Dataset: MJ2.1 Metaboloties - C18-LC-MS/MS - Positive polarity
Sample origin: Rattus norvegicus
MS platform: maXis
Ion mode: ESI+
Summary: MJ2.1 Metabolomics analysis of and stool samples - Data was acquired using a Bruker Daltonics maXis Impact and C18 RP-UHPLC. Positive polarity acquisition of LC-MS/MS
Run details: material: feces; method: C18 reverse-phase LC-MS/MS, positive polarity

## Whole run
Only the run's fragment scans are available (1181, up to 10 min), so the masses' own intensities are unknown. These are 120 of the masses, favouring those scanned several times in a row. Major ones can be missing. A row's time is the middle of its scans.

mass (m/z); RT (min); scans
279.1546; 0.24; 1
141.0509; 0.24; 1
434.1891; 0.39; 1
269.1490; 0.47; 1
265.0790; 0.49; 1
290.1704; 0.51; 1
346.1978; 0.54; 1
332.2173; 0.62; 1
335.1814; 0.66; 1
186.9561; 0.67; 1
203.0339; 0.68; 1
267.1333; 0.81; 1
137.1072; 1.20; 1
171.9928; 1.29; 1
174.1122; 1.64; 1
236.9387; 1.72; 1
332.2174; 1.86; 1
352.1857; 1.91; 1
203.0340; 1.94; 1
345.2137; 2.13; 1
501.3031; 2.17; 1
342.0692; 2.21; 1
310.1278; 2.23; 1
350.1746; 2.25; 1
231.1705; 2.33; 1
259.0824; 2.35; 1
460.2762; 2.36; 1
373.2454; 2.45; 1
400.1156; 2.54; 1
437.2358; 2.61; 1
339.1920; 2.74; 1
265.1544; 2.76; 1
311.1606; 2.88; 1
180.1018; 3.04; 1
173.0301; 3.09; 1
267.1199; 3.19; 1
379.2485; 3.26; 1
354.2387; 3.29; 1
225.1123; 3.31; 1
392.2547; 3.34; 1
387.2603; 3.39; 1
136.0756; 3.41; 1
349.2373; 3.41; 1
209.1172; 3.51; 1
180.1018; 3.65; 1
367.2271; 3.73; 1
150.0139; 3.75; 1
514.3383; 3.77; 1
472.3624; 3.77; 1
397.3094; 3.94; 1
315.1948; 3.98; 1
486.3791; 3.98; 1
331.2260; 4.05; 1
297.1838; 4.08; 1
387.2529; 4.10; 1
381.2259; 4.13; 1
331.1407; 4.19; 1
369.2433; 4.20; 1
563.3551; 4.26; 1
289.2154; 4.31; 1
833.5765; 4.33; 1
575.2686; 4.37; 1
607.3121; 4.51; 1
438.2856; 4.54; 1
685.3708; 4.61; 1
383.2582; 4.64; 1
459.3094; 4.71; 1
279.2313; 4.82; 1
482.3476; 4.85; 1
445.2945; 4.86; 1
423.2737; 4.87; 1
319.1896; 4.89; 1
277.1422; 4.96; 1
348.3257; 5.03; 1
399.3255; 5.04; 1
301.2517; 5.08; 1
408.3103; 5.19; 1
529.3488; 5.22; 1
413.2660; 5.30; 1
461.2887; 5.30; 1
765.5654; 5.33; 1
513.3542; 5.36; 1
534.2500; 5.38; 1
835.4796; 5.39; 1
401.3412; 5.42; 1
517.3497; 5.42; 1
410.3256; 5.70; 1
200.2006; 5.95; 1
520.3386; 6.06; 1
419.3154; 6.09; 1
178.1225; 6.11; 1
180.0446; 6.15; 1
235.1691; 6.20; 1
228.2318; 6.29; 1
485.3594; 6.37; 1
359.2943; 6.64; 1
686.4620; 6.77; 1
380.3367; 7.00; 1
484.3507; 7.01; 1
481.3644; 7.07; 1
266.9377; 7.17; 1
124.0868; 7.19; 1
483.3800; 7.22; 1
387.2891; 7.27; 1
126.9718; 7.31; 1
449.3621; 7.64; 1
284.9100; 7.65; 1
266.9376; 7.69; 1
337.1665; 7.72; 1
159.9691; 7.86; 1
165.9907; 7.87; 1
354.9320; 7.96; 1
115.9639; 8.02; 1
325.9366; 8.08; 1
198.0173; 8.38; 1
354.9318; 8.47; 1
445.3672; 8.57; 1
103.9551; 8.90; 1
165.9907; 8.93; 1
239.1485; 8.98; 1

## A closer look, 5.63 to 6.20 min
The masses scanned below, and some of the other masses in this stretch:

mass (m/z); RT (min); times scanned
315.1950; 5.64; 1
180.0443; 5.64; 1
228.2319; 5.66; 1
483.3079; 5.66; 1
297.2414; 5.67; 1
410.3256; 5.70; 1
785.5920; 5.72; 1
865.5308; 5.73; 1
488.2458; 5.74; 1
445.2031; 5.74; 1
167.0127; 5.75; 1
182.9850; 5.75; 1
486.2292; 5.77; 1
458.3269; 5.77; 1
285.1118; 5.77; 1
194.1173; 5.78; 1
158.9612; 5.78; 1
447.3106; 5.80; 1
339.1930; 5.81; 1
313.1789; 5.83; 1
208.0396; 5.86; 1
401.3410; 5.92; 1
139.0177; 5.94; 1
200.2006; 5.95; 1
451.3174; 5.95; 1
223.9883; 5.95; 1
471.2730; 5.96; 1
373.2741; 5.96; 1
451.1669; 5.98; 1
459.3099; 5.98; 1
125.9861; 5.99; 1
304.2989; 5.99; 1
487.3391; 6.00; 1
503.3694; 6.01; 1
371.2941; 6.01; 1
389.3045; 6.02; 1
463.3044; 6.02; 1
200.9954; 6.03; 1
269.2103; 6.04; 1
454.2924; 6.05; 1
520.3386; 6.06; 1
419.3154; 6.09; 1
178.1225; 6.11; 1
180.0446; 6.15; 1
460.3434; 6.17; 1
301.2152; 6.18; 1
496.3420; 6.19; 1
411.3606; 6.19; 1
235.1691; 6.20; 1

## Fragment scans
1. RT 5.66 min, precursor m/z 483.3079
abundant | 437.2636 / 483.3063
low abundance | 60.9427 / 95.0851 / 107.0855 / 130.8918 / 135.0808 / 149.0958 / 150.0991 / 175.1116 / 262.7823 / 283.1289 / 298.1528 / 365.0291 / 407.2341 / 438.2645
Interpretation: The ion is C28H44NaO5+. Another ion of the same compound would help confirm this.

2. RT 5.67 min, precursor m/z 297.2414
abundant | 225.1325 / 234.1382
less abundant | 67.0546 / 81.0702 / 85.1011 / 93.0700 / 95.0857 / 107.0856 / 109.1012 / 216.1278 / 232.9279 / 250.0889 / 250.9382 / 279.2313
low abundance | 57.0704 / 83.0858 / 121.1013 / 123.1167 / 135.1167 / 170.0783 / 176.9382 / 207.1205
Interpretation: The ion is C18H33O3+. Much of the strong signal is not assigned to this ion.

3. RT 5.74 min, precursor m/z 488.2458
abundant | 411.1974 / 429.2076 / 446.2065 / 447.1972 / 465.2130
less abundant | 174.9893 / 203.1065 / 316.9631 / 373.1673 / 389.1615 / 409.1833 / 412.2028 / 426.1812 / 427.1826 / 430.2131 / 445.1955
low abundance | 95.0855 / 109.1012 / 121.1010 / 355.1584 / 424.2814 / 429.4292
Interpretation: Fragments with one fitting formula: 121.1010 C9H13+, 109.1012 C8H13+, 95.0855 C7H11+.

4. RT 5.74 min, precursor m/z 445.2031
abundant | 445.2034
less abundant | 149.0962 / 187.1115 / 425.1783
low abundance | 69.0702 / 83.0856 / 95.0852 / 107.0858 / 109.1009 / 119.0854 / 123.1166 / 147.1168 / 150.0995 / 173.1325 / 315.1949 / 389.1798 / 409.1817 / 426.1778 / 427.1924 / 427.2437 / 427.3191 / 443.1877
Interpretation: Losses from the precursor: H2O to 427.1924. Fragments with one fitting formula: 173.1325 C13H17+, 149.0962 C10H13O+, 147.1168 C11H15+, 123.1166 C9H15+, 109.1009 C8H13+, 107.0858 C8H11+, 95.0852 C7H11+, 83.0856 C6H11+, 69.0702 C5H9+. Tentative formulas, best first: C25H33O5S+ 0.16.

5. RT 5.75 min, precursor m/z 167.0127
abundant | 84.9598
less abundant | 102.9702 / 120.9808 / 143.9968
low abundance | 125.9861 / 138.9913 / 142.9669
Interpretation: Likely inorganic or metal-containing ion. Confidence 0.80.

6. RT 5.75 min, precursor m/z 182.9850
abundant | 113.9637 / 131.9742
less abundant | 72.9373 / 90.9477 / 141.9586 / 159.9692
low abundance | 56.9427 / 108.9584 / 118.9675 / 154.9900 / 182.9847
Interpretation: Likely inorganic or metal-containing ion. Confidence 0.80.

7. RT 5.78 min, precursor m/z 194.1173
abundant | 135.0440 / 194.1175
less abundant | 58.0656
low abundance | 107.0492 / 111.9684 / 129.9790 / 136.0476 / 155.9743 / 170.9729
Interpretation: [M]+ of C11H16NO2; best candidate, uncertain: (4-carboxyphenyl)methyl-trimethylazanium, C[N+](C)(C)Cc1ccc(C(=O)O)cc1. Confidence 0.58.
Structure candidates for C11H16NO2 [M]+, most likely first: (4-carboxyphenyl)methyl-trimethylazanium, C[N+](C)(C)Cc1ccc(C(=O)O)cc1: 58%; (3-carboxyphenyl)methyl-trimethylazanium, C[N+](C)(C)Cc1cccc(C(=O)O)c1: 6%; not listed: 36%
Annotated peaks: 58.0656 C3H8N+; 107.0492 C7H7O+ (loss of C4H9NO); 135.0440 C8H7O2+ (loss of C3H9N); 194.1175 precursor

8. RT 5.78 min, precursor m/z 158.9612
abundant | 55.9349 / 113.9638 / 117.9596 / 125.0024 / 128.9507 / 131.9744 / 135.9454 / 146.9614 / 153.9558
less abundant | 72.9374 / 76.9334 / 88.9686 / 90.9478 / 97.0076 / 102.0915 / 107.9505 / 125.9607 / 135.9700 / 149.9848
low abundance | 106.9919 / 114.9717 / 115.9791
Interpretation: Likely inorganic or metal-containing ion. Confidence 0.80.

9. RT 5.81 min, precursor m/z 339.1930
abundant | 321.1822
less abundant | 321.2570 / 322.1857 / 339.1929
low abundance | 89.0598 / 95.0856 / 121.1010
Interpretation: C20H28NaO3+; most likely C20H28O3 as [M+Na]+. No structure assigned. Confidence 0.89.
Structure candidates for C20H28O3 [M+Na]+, most likely first: CC(C)(O)c1ccc2c(c1)CCC1C(C)(C(=O)O)CCCC21C: 45%; CC(C)c1ccc2c(c1)C(O)CC1C(C)(C(=O)O)CCCC21C: 10%; not listed: 45%
Annotated peaks: 321.1822 C20H26NaO2+ (loss of H2O); 339.1929 precursor

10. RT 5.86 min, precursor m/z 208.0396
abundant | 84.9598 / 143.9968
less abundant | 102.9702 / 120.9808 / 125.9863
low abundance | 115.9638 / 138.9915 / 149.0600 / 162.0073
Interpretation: Likely calcium adduct ion: CaC7H10N3O2+. Confidence 0.80.

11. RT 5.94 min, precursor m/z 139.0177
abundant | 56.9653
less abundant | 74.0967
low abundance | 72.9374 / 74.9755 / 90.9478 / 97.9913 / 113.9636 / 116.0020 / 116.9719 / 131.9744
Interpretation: Likely inorganic or metal-containing ion. Confidence 0.80.

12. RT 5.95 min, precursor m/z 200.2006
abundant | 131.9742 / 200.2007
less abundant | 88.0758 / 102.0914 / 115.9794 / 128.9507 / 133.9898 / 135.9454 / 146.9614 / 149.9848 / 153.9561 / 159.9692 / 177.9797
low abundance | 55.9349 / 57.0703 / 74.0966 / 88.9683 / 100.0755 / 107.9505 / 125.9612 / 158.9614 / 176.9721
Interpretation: The ion is C12H26NO+. A better scan would help confirm this. Much of the strong signal is not assigned to this ion.

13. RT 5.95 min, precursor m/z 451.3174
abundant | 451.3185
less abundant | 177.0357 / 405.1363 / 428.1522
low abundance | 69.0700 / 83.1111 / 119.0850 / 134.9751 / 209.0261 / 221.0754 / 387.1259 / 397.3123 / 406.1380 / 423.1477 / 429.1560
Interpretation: The ion is C28H44NaO3+. Another ion of the same compound would help confirm this.

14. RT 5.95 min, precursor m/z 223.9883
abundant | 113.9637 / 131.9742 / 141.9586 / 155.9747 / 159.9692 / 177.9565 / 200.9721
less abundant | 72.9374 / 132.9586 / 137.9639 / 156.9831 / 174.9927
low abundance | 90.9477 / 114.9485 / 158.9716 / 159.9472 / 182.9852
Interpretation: Likely inorganic or metal-containing ion. Confidence 0.80.

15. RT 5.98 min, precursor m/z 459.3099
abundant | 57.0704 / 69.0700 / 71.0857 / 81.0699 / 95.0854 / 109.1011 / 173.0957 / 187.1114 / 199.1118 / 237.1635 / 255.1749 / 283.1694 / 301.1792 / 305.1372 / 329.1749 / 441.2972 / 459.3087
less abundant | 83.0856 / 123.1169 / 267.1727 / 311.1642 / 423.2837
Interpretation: Tentative composition C28H43O5+. Confidence 0.50.
Annotated peaks: 57.0704 C4H9+; 69.0700 C5H9+; 71.0857 C5H11+; 81.0699 C6H9+; 83.0856 C6H11+; 95.0854 C7H11+; 109.1011 C8H13+; 123.1169 C9H15+; 173.0957 C12H13O+; 187.1114 C13H15O+; 199.1118 C14H15O+; 237.1635 C18H21+; 255.1749 C18H23O+; 283.1694 C19H23O2+; 301.1792 C19H25O3+; 305.1372 C17H21O5+; 329.1749 C20H25O4+; 459.3087 precursor

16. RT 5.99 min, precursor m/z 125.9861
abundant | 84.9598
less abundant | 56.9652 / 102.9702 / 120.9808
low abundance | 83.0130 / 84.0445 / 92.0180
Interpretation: Likely calcium adduct ion: CaC3H4NO2+. Confidence 0.65.

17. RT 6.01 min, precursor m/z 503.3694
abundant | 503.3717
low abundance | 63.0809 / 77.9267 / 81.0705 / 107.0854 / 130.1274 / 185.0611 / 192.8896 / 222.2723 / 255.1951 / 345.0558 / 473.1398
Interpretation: Tentative composition C29H52NaO5+. A better scan would help confirm this.

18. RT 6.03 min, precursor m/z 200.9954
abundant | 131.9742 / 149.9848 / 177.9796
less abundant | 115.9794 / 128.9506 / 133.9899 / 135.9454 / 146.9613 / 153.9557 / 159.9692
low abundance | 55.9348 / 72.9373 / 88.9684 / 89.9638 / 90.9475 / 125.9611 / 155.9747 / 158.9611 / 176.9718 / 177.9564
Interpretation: Likely inorganic or metal-containing ion. Confidence 0.80.

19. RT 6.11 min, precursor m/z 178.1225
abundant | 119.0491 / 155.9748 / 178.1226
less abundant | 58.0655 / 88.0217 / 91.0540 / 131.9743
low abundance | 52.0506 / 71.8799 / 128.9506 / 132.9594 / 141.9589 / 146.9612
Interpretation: The ion is C11H16NO+.

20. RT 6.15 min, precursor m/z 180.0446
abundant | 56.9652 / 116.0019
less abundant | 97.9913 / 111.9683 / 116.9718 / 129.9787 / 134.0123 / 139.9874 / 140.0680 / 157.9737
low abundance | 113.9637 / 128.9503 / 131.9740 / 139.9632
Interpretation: Likely calcium adduct ion: CaC6H10N3O+. Confidence 0.52.

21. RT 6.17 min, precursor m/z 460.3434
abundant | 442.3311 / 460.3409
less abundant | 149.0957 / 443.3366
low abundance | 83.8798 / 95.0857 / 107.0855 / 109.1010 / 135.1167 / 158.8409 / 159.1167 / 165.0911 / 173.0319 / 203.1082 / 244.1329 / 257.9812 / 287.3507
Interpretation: Tentative composition C28H46NO4+. A better scan would help confirm this. Confidence 0.84.
Annotated peaks: 95.0857 C7H11+; 107.0855 C8H11+; 109.1010 C8H13+; 135.1167 C10H15+; 149.0957 C10H13O+; 159.1167 C12H15+; 165.0911 C10H13O2+; 244.1329 C15H18NO2+; 442.3311 C28H44NO3+ (loss of H2O); 460.3409 precursor

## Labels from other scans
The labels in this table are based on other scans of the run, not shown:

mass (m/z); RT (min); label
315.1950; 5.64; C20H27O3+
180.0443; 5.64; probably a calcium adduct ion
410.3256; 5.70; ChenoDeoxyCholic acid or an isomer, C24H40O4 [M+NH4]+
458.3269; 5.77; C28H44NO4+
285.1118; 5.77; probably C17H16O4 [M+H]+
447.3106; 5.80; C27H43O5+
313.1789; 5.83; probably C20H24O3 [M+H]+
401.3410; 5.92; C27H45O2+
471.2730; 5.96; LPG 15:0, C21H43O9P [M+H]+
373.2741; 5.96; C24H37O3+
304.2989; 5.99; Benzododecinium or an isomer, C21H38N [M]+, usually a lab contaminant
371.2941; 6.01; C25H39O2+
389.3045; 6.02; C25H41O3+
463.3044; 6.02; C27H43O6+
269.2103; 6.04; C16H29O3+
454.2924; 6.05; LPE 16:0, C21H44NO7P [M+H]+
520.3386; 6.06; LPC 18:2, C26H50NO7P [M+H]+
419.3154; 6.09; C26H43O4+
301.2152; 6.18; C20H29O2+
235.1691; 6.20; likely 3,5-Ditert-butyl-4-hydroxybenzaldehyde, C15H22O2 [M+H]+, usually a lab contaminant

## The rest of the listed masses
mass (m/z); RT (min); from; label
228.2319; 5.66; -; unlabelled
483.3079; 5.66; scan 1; probably C28H44NaO5+
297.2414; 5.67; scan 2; probably C18H33O3+ (the spectrum may be mixed)
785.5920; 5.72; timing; probably [2M+H]+ of the molecule that gives 410.3256 (ChenoDeoxyCholic acid or an isomer)
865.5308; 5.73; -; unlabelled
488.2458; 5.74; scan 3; unlabelled
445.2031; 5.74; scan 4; unlabelled
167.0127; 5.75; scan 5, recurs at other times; probably an inorganic or metal-containing ion (perhaps background, or a peak's tail)
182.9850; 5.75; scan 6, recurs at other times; probably an inorganic or metal-containing ion (perhaps background, or a peak's tail)
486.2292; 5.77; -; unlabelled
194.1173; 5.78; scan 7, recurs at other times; tentatively (4-carboxyphenyl)methyl-trimethylazanium, C11H16NO2 [M]+, usually a lab contaminant (perhaps background, or a peak's tail)
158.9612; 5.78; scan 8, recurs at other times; probably an inorganic or metal-containing ion (perhaps background, or a peak's tail)
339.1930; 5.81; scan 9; probably C20H28O3 [M+Na]+
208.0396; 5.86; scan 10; probably a calcium adduct ion
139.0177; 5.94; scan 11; probably an inorganic or metal-containing ion
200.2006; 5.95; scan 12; probably C12H26NO+ (the spectrum may be mixed)
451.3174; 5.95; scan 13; probably C28H44NaO3+
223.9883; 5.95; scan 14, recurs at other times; probably an inorganic or metal-containing ion (perhaps background, or a peak's tail)
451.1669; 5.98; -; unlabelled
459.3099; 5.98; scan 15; tentatively C28H43O5+
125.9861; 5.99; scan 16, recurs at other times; probably a calcium adduct ion (perhaps background, or a peak's tail)
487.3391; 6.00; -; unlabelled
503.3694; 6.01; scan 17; tentatively C29H52NaO5+
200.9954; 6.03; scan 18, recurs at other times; probably an inorganic or metal-containing ion (perhaps background, or a peak's tail)
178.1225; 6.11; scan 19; probably C11H16NO+
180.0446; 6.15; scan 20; probably a calcium adduct ion
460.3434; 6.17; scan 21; tentatively C28H46NO4+
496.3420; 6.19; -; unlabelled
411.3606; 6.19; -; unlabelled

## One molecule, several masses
- At 5.70 min, 2 masses probably come from one molecule, ChenoDeoxyCholic acid or an isomer (C24H40O4): 410.3256 [M+NH4]+ and 785.5920 [2M+H]+.